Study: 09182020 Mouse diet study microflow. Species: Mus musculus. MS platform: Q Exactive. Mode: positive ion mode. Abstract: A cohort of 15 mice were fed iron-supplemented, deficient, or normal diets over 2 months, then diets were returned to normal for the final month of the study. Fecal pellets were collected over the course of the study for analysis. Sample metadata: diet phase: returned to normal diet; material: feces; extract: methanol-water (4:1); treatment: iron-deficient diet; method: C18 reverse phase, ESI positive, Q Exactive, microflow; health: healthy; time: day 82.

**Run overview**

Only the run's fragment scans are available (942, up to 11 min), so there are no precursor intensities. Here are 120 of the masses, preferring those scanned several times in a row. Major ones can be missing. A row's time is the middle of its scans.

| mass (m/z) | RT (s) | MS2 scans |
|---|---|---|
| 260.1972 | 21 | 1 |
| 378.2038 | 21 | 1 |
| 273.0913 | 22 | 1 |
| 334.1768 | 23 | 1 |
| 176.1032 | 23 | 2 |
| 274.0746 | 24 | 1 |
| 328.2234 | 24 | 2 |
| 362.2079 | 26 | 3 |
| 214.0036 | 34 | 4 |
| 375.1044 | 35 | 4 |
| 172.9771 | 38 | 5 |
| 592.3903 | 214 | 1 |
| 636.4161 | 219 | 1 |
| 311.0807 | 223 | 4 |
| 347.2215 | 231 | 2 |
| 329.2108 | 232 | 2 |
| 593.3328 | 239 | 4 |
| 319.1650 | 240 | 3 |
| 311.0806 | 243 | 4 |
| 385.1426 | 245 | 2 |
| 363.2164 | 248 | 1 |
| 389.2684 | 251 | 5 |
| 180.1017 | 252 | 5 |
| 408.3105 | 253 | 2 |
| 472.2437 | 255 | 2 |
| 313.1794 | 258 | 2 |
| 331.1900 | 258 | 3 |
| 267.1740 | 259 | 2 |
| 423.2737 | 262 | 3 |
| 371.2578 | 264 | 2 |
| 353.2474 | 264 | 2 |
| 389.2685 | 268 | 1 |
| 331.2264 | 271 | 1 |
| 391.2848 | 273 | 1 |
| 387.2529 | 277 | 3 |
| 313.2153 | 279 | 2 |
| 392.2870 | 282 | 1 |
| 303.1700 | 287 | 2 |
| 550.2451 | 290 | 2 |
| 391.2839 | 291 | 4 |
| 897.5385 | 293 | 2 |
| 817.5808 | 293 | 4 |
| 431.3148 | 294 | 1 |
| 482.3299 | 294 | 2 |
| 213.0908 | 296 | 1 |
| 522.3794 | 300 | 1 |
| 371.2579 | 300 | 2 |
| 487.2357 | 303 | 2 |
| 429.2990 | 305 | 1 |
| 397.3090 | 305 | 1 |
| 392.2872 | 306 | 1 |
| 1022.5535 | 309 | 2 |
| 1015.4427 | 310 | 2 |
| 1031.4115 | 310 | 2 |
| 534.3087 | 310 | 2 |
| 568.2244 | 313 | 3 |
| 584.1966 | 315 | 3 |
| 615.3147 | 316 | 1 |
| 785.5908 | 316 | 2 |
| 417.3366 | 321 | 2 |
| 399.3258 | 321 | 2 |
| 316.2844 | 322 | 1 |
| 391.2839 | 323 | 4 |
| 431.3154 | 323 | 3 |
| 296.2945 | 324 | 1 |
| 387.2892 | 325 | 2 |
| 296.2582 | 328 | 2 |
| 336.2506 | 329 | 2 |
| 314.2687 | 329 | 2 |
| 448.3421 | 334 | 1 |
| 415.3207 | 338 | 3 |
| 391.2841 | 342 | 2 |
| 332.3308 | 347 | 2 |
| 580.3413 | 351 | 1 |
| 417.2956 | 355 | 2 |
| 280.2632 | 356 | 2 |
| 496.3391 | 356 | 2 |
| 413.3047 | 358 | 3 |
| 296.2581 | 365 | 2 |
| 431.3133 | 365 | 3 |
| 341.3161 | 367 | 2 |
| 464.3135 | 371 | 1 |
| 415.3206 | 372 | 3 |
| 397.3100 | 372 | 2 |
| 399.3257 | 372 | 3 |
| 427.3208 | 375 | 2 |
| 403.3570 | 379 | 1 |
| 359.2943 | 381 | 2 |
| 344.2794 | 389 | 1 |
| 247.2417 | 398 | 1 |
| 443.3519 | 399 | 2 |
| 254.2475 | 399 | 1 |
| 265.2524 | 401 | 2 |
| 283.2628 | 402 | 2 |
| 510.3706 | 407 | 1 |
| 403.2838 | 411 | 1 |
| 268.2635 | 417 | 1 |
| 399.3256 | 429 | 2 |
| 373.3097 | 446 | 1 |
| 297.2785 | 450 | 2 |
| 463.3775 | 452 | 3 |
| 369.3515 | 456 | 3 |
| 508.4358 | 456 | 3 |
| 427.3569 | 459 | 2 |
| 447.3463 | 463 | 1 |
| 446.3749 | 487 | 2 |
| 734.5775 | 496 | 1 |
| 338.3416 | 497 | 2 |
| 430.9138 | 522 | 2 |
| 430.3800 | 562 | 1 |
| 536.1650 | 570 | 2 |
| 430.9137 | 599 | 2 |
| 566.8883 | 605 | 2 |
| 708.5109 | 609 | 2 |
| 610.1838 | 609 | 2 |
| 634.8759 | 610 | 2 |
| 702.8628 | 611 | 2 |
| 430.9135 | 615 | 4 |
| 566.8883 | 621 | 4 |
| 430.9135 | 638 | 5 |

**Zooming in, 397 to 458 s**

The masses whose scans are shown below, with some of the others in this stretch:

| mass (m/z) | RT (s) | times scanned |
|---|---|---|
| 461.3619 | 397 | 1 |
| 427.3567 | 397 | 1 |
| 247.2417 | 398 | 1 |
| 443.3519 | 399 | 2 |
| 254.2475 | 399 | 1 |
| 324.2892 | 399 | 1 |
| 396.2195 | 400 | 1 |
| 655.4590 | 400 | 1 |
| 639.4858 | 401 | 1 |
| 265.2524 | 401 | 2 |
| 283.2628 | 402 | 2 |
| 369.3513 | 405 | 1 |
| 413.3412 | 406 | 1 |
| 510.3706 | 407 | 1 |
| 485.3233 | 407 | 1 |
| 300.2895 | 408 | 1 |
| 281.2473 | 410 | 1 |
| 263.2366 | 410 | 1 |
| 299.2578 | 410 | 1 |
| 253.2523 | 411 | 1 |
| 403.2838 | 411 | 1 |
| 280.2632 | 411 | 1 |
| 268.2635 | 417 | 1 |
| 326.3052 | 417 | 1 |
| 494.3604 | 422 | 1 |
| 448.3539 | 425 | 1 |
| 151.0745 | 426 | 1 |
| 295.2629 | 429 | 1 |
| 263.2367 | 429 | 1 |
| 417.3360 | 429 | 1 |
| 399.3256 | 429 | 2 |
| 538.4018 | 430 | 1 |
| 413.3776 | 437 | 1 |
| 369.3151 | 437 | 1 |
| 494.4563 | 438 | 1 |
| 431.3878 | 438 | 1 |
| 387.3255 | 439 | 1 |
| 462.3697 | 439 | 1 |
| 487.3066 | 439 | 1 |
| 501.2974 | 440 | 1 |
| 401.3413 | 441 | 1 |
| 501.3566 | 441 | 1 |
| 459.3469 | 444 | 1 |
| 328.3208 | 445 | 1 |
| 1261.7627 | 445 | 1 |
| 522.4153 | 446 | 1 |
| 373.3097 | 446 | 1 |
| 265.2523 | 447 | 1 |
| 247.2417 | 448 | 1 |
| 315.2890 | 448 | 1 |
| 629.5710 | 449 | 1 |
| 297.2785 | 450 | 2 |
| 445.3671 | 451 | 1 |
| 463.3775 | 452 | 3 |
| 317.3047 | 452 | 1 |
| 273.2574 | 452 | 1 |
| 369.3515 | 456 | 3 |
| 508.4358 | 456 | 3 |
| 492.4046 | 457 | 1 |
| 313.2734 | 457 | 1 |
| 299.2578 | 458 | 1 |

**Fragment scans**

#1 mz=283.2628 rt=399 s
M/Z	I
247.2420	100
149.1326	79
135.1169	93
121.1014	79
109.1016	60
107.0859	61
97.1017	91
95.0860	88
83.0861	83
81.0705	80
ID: Composition C18H35O2+; not identified further. (p = 1.00).
Fragment ions:
81.0705 = C6H9+
83.0861 = C6H11+
95.0860 = C7H11+
97.1017 = C7H13+
107.0859 = C8H11+
109.1016 = C8H13+
135.1169 = C10H15+
149.1326 = C11H17+
247.2420 = C18H31+ (2 H2O lost)

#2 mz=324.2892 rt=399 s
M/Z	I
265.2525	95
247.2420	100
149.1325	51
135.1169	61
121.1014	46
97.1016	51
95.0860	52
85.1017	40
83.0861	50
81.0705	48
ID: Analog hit: FA 18:1 amide | [M+H]+ | delta +42.0106 | +C2H2O. So [M+H]+ of C20H37NO2. The formula is firmer than the structure.
Fragment ions:
81.0705 = C6H9+
83.0861 = C6H11+
85.1017 = C6H13+
95.0860 = C7H11+
97.1016 = C7H13+
135.1169 = C10H15+
149.1325 = C11H17+
247.2420 = C18H31+ (C2H7NO2 lost)
265.2525 = C18H33O+ (C2H5NO lost)

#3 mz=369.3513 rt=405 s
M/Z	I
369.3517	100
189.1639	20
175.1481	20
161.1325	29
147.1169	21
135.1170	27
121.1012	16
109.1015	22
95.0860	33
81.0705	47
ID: Composition C27H45+; not identified further. (p = 1.00).
Fragment ions:
81.0705 = C6H9+
95.0860 = C7H11+
109.1015 = C8H13+
135.1170 = C10H15+
147.1169 = C11H15+
161.1325 = C12H17+
175.1481 = C13H19+
189.1639 = C14H21+
369.3517 = C27H45+ precursor

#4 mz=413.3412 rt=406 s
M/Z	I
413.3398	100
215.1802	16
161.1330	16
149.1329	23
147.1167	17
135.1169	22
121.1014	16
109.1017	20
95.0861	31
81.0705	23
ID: Composition C28H45O2+; not identified further. (p = 1.00).
Fragment ions:
81.0705 = C6H9+
95.0861 = C7H11+
109.1017 = C8H13+
135.1169 = C10H15+
147.1167 = C11H15+
149.1329 = C11H17+
161.1330 = C12H17+
215.1802 = C16H23+
413.3398 = C28H45O2+ precursor

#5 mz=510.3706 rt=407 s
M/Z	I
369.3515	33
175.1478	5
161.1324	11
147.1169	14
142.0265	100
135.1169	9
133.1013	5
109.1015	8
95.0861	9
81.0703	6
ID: C29H52NO4P, [M+H]+, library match (level 2). SMILES CC(C)CCCC(C)C1CCC2C3CC=C4CC(OP(=O)(O)OCCN)CCC4(C)C3CCC12C.
Fragment ions:
81.0703 = C6H9+
95.0861 = C7H11+
109.1015 = C8H13+
133.1013 = C10H13+
135.1169 = C10H15+
142.0265 = C2H9NO4P+
147.1169 = C11H15+
161.1324 = C12H17+
175.1478 = C13H19+
369.3515 = C27H45+

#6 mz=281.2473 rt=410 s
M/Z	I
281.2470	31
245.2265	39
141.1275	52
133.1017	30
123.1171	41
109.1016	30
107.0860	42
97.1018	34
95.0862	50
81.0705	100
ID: Composition C18H33O2+; not identified further. (p = 1.00).
Fragment ions:
81.0705 = C6H9+
95.0862 = C7H11+
97.1018 = C7H13+
107.0860 = C8H11+
109.1016 = C8H13+
123.1171 = C9H15+
133.1017 = C10H13+
141.1275 = C9H17O+
245.2265 = C18H29+ (2 H2O lost)
281.2470 = C18H33O2+ precursor

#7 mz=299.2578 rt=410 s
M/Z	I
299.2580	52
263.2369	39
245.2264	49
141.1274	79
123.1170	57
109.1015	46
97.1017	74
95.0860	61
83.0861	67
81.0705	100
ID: Composition C18H35O3+; not identified further. (p = 1.00).
Fragment ions:
81.0705 = C6H9+
83.0861 = C6H11+
95.0860 = C7H11+
97.1017 = C7H13+
109.1015 = C8H13+
123.1170 = C9H15+
141.1274 = C9H17O+
245.2264 = C18H29+ (3 H2O lost)
263.2369 = C18H31O+ (2 H2O lost)
299.2580 = C18H35O3+ precursor

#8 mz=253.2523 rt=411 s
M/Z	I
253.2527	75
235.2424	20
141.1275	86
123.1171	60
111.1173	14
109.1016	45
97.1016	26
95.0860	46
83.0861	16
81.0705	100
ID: Composition C17H33O+; not identified further. (p = 1.00).
Fragment ions:
81.0705 = C6H9+
83.0861 = C6H11+
95.0860 = C7H11+
97.1016 = C7H13+
109.1016 = C8H13+
111.1173 = C8H15+
123.1171 = C9H15+
141.1275 = C9H17O+
235.2424 = C17H31+ (H2O lost)
253.2527 = C17H33O+ precursor

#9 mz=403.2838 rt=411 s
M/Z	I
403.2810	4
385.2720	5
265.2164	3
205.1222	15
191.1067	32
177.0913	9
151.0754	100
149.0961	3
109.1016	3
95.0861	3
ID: Composition C25H39O4+; not identified further. (p = 1.00).
Fragment ions:
151.0754 = C9H11O2+
177.0913 = C11H13O2+
191.1067 = C12H15O2+
205.1222 = C13H17O2+
403.2810 = C25H39O4+ precursor

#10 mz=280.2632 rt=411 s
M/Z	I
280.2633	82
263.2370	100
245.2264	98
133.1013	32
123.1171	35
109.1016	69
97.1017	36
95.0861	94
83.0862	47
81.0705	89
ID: Composition C18H34NO+; not identified further. (p = 0.99).
Fragment ions:
81.0705 = C6H9+
83.0862 = C6H11+
95.0861 = C7H11+
97.1017 = C7H13+
109.1016 = C8H13+
123.1171 = C9H15+
133.1013 = C10H13+
245.2264 = C18H29+ (H2O + NH3 lost)
263.2370 = C18H31O+ (NH3 lost)
280.2633 = C18H34NO+ precursor

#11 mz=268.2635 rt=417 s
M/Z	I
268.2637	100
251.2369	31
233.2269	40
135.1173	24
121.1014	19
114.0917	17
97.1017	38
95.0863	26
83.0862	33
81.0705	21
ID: Composition C17H34NO+; not identified further. (p = 1.00).
Fragment ions:
81.0705 = C6H9+
83.0862 = C6H11+
95.0863 = C7H11+
97.1017 = C7H13+
114.0917 = C6H12NO+
135.1173 = C10H15+
233.2269 = C17H29+ (H2O + NH3 lost)
251.2369 = C17H31O+ (NH3 lost)
268.2637 = C17H34NO+ precursor

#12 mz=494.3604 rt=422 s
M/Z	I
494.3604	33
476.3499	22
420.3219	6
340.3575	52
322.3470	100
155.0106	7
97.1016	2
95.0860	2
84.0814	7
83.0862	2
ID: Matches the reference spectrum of LPE O-20:1: C25H52NO6P, ion [M+H]+.
Fragment ions:
84.0814 = C5H10N+
155.0106 = C3H8O5P+
322.3470 = C22H44N+
340.3575 = C22H46NO+
494.3604 = C25H53NO6P+ precursor

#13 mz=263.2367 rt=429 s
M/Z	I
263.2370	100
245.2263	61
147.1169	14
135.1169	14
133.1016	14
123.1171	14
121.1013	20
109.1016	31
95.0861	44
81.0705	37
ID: Composition C18H31O+; not identified further. Possibly formed in the source. (p = 1.00).
Fragment ions:
81.0705 = C6H9+
95.0861 = C7H11+
109.1016 = C8H13+
123.1171 = C9H15+
133.1016 = C10H13+
135.1169 = C10H15+
147.1169 = C11H15+
245.2263 = C18H29+ (H2O lost)
263.2370 = C18H31O+ precursor

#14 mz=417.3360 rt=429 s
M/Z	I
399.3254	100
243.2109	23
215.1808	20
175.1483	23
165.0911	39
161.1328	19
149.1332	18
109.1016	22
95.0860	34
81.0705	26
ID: Composition C27H45O3+; not identified further. (p = 1.00).
Fragment ions:
81.0705 = C6H9+
95.0860 = C7H11+
109.1016 = C8H13+
149.1332 = C11H17+
161.1328 = C12H17+
165.0911 = C10H13O2+
175.1483 = C13H19+
215.1808 = C16H23+
243.2109 = C18H27+
399.3254 = C27H43O2+ (H2O lost)

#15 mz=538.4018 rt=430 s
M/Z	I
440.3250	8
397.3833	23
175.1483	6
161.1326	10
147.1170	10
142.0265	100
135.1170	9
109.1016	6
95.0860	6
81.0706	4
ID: C31H56NO4P, [M+H]+, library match (level 2). SMILES CCC(CCC(C)C1CCC2C3CC=C4CC(OP(=O)(O)OCCN)CCC4(C)C3CCC12C)C(C)C.
Fragment ions:
81.0706 = C6H9+
95.0860 = C7H11+
109.1016 = C8H13+
135.1170 = C10H15+
142.0265 = C2H9NO4P+
147.1170 = C11H15+
161.1326 = C12H17+
175.1483 = C13H19+
397.3833 = C29H49+

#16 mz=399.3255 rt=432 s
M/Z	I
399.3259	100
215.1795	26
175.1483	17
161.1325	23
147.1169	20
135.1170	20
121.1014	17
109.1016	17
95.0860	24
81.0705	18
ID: Level 3: related to the [M+H-2H2O]+ ion of ChenoDeoxyCholic acid, CC(CCC(=O)O)C1CCC2C3C(O)CC4CC(O)CCC4(C)C3CCC12C, with +C3H6 (+42.0470 Da). Ion formula C27H43O2+.
Fragment ions:
81.0705 = C6H9+
95.0860 = C7H11+
109.1016 = C8H13+
135.1170 = C10H15+
147.1169 = C11H15+
161.1325 = C12H17+
175.1483 = C13H19+
215.1795 = C16H23+
399.3259 = C27H43O2+ precursor

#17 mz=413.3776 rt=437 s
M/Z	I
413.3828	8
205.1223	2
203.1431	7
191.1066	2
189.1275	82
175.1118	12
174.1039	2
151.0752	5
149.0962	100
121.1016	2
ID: Composition C29H49O+; not identified further. (p = 1.00).
Fragment ions:
149.0962 = C10H13O+
175.1118 = C12H15O+
189.1275 = C13H17O+
203.1431 = C14H19O+
413.3828 = C29H49O+ precursor

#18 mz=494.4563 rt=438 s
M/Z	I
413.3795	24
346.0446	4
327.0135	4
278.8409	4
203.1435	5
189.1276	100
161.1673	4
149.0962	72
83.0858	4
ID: Composition C31H60NO3+; not identified further. (p = 0.96).
Fragment ions:
149.0962 = C10H13O+
189.1276 = C13H17O+
203.1435 = C14H19O+
413.3795 = C29H49O+

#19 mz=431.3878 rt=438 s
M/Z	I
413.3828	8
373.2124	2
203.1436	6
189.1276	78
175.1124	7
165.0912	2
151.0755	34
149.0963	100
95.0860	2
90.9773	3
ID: Composition C29H51O2+; not identified further. (p = 1.00).
Fragment ions:
149.0963 = C10H13O+
151.0755 = C9H11O2+
175.1124 = C12H15O+
189.1276 = C13H17O+
203.1436 = C14H19O+

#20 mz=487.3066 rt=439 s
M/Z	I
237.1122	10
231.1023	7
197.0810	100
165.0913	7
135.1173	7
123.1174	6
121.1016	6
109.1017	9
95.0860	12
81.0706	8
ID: Composition C29H43O6+; not identified further. (p = 1.00).
Fragment ions:
81.0706 = C6H9+
95.0860 = C7H11+
109.1017 = C8H13+
123.1174 = C9H15+
135.1173 = C10H15+
165.0913 = C10H13O2+
197.0810 = C10H13O4+
231.1023 = C14H15O3+
237.1122 = C13H17O4+

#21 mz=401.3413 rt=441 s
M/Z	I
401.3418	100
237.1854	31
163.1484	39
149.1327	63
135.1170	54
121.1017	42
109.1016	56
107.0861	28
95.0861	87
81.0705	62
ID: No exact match. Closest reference: Lithocholic acid, CC(CCC(=O)O)C1CCC2C3CCC4CC(O)CCC4(C)C3CCC12C ([M+H-H2O]+ 359.2945), shifted by +42.0470 (+C3H6). Ion formula C27H45O2+.
Fragment ions:
81.0705 = C6H9+
95.0861 = C7H11+
107.0861 = C8H11+
109.1016 = C8H13+
135.1170 = C10H15+
149.1327 = C11H17+
163.1484 = C12H19+
237.1854 = C15H25O2+
401.3418 = C27H45O2+ precursor

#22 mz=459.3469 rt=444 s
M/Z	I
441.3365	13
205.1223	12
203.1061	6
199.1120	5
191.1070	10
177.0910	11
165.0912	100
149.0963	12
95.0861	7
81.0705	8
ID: Composition C29H47O4+; not identified further. (p = 1.00).
Fragment ions:
81.0705 = C6H9+
95.0861 = C7H11+
149.0963 = C10H13O+
165.0912 = C10H13O2+
177.0910 = C11H13O2+
191.1070 = C12H15O2+
199.1120 = C14H15O+
203.1061 = C13H15O2+
205.1223 = C13H17O2+
441.3365 = C29H45O3+ (H2O lost)

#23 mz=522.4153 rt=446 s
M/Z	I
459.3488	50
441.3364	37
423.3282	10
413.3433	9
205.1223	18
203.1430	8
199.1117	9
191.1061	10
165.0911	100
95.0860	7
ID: Ion C31H56NO5+, likely [M+NH4]+ of C31H52O5; structure open. (p = 0.91).
Fragment ions:
95.0860 = C7H11+
165.0911 = C10H13O2+
191.1061 = C12H15O2+
199.1117 = C14H15O+
203.1430 = C14H19O+
205.1223 = C13H17O2+
413.3433 = C28H45O2+
441.3364 = C29H45O3+
459.3488 = C29H47O4+

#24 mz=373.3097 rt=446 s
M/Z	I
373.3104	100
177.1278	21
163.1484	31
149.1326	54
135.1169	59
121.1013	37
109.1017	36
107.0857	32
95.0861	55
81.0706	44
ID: Level 3: related to the [M+H-H2O]+ ion of Lithocholic acid, CC(CCC(=O)O)C1CCC2C3CCC4CC(O)CCC4(C)C3CCC12C, with +CH2 (+14.0157 Da). Ion formula C25H41O2+. Reads as one more CH2 (methylated form or homolog). The scaffold is a hypothesis.
Fragment ions:
81.0706 = C6H9+
95.0861 = C7H11+
107.0857 = C8H11+
109.1017 = C8H13+
135.1169 = C10H15+
149.1326 = C11H17+
163.1484 = C12H19+
177.1278 = C12H17O+
373.3104 = C25H41O2+ precursor

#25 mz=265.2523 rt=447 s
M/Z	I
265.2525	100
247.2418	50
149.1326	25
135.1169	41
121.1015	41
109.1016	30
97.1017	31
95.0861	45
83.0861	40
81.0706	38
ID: Composition C18H33O+; not identified further. (p = 1.00). Class: Fatty Acyls.
Fragment ions:
81.0706 = C6H9+
83.0861 = C6H11+
95.0861 = C7H11+
97.1017 = C7H13+
109.1016 = C8H13+
135.1169 = C10H15+
149.1326 = C11H17+
247.2418 = C18H31+ (H2O lost)
265.2525 = C18H33O+ precursor

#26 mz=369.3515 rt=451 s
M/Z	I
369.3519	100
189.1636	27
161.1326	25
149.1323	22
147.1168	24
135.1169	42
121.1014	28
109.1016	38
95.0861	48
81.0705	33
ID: Composition C27H45+; not identified further. (p = 1.00).
Fragment ions:
81.0705 = C6H9+
95.0861 = C7H11+
109.1016 = C8H13+
135.1169 = C10H15+
147.1168 = C11H15+
149.1323 = C11H17+
161.1326 = C12H17+
189.1636 = C14H21+
369.3519 = C27H45+ precursor

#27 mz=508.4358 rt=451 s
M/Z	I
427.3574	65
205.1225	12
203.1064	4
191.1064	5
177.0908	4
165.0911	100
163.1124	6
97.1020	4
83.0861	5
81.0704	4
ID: Composition C31H58NO4+; not identified further. (p = 1.00).
Fragment ions:
83.0861 = C6H11+
97.1020 = C7H13+
163.1124 = C11H15O+
165.0911 = C10H13O2+
177.0908 = C11H13O2+
191.1064 = C12H15O2+
203.1064 = C13H15O2+
205.1225 = C13H17O2+
427.3574 = C29H47O2+

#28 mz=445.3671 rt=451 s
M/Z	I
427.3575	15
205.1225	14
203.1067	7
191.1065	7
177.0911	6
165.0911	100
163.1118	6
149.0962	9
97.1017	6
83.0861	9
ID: Composition C29H49O3+; not identified further. (p = 1.00). Class: Prenol lipids.
Fragment ions:
83.0861 = C6H11+
97.1017 = C7H13+
149.0962 = C10H13O+
163.1118 = C11H15O+
165.0911 = C10H13O2+
177.0911 = C11H13O2+
191.1065 = C12H15O2+
203.1067 = C13H15O2+
205.1225 = C13H17O2+
427.3575 = C29H47O2+ (H2O lost)

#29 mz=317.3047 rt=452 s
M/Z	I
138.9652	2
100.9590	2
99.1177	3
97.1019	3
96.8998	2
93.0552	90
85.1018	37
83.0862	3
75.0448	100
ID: [M+H]+ of MG O-16:0, C19H40O3. (p = 0.95).
Fragment ions:
75.0448 = C3H7O2+
85.1018 = C6H13+
93.0552 = C3H9O3+

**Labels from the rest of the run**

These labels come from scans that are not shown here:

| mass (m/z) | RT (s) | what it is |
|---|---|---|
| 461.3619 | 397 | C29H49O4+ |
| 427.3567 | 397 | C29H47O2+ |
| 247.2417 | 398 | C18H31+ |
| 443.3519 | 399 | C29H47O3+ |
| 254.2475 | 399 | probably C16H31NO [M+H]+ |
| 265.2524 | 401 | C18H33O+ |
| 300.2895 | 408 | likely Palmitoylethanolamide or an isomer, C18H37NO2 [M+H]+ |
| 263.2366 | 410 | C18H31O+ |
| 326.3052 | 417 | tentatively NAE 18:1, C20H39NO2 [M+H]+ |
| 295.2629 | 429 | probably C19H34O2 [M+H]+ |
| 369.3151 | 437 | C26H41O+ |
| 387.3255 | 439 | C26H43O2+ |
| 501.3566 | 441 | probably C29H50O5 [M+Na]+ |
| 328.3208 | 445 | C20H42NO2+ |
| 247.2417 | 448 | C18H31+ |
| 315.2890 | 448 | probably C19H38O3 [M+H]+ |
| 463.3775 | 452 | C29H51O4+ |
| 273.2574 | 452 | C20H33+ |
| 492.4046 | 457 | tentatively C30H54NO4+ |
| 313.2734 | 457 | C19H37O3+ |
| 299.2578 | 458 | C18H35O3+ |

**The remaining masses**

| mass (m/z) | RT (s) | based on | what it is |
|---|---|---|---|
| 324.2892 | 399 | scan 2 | probably C20H37NO2 [M+H]+ |
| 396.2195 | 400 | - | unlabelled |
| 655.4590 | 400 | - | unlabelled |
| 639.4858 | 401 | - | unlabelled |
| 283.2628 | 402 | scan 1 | C18H35O2+ |
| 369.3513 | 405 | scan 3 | C27H45+ |
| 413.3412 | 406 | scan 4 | C28H45O2+ |
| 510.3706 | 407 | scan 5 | putatively CC(C)CCCC(C)C1CCC2C3CC=C4CC(OP(=O)(O)OCCN)CCC4(C)C3CCC12C, C29H52NO4P [M+H]+ |
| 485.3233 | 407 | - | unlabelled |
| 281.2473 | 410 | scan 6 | C18H33O2+ |
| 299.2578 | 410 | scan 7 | C18H35O3+ |
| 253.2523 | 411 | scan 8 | C17H33O+ |
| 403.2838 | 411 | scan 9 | C25H39O4+ |
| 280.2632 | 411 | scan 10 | C18H34NO+ |
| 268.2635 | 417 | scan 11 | C17H34NO+ |
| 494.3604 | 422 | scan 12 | putatively LPE O-20:1, C25H52NO6P [M+H]+ |
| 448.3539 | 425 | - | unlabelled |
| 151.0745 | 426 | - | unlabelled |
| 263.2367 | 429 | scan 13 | C18H31O+ |
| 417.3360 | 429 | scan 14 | C27H45O3+ |
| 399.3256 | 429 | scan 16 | C27H43O2+ |
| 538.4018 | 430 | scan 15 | putatively CCC(CCC(C)C1CCC2C3CC=C4CC(OP(=O)(O)OCCN)CCC4(C)C3CCC12C)C(C)C, C31H56NO4P [M+H]+ |
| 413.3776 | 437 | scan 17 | C29H49O+ |
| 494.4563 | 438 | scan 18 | C31H60NO3+ |
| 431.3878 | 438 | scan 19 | C29H51O2+ |
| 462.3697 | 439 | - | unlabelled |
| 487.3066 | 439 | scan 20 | C29H43O6+ |
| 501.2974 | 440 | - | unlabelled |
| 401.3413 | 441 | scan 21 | C27H45O2+ |
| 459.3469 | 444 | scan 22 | C29H47O4+ |
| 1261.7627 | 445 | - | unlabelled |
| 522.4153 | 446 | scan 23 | probably C31H52O5 [M+NH4]+ |
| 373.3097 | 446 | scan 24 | C25H41O2+ |
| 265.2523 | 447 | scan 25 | C18H33O+ |
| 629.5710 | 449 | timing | probably [2M+H]+ of the molecule that gives 315.2890 (C19H38O3) |
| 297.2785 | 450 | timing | probably [M+H-H2O]+ of the molecule that gives 315.2890 (C19H38O3) |
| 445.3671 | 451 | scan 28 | C29H49O3+ |
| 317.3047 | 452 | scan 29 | MG O-16:0, C19H40O3 [M+H]+ |
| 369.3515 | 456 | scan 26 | C27H45+ |
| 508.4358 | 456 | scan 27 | C31H58NO4+ |

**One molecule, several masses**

- At 448 s, 3 masses probably come from one molecule, C19H38O3: 315.2890 [M+H]+, 297.2785 [M+H-H2O]+ and 629.5710 [2M+H]+.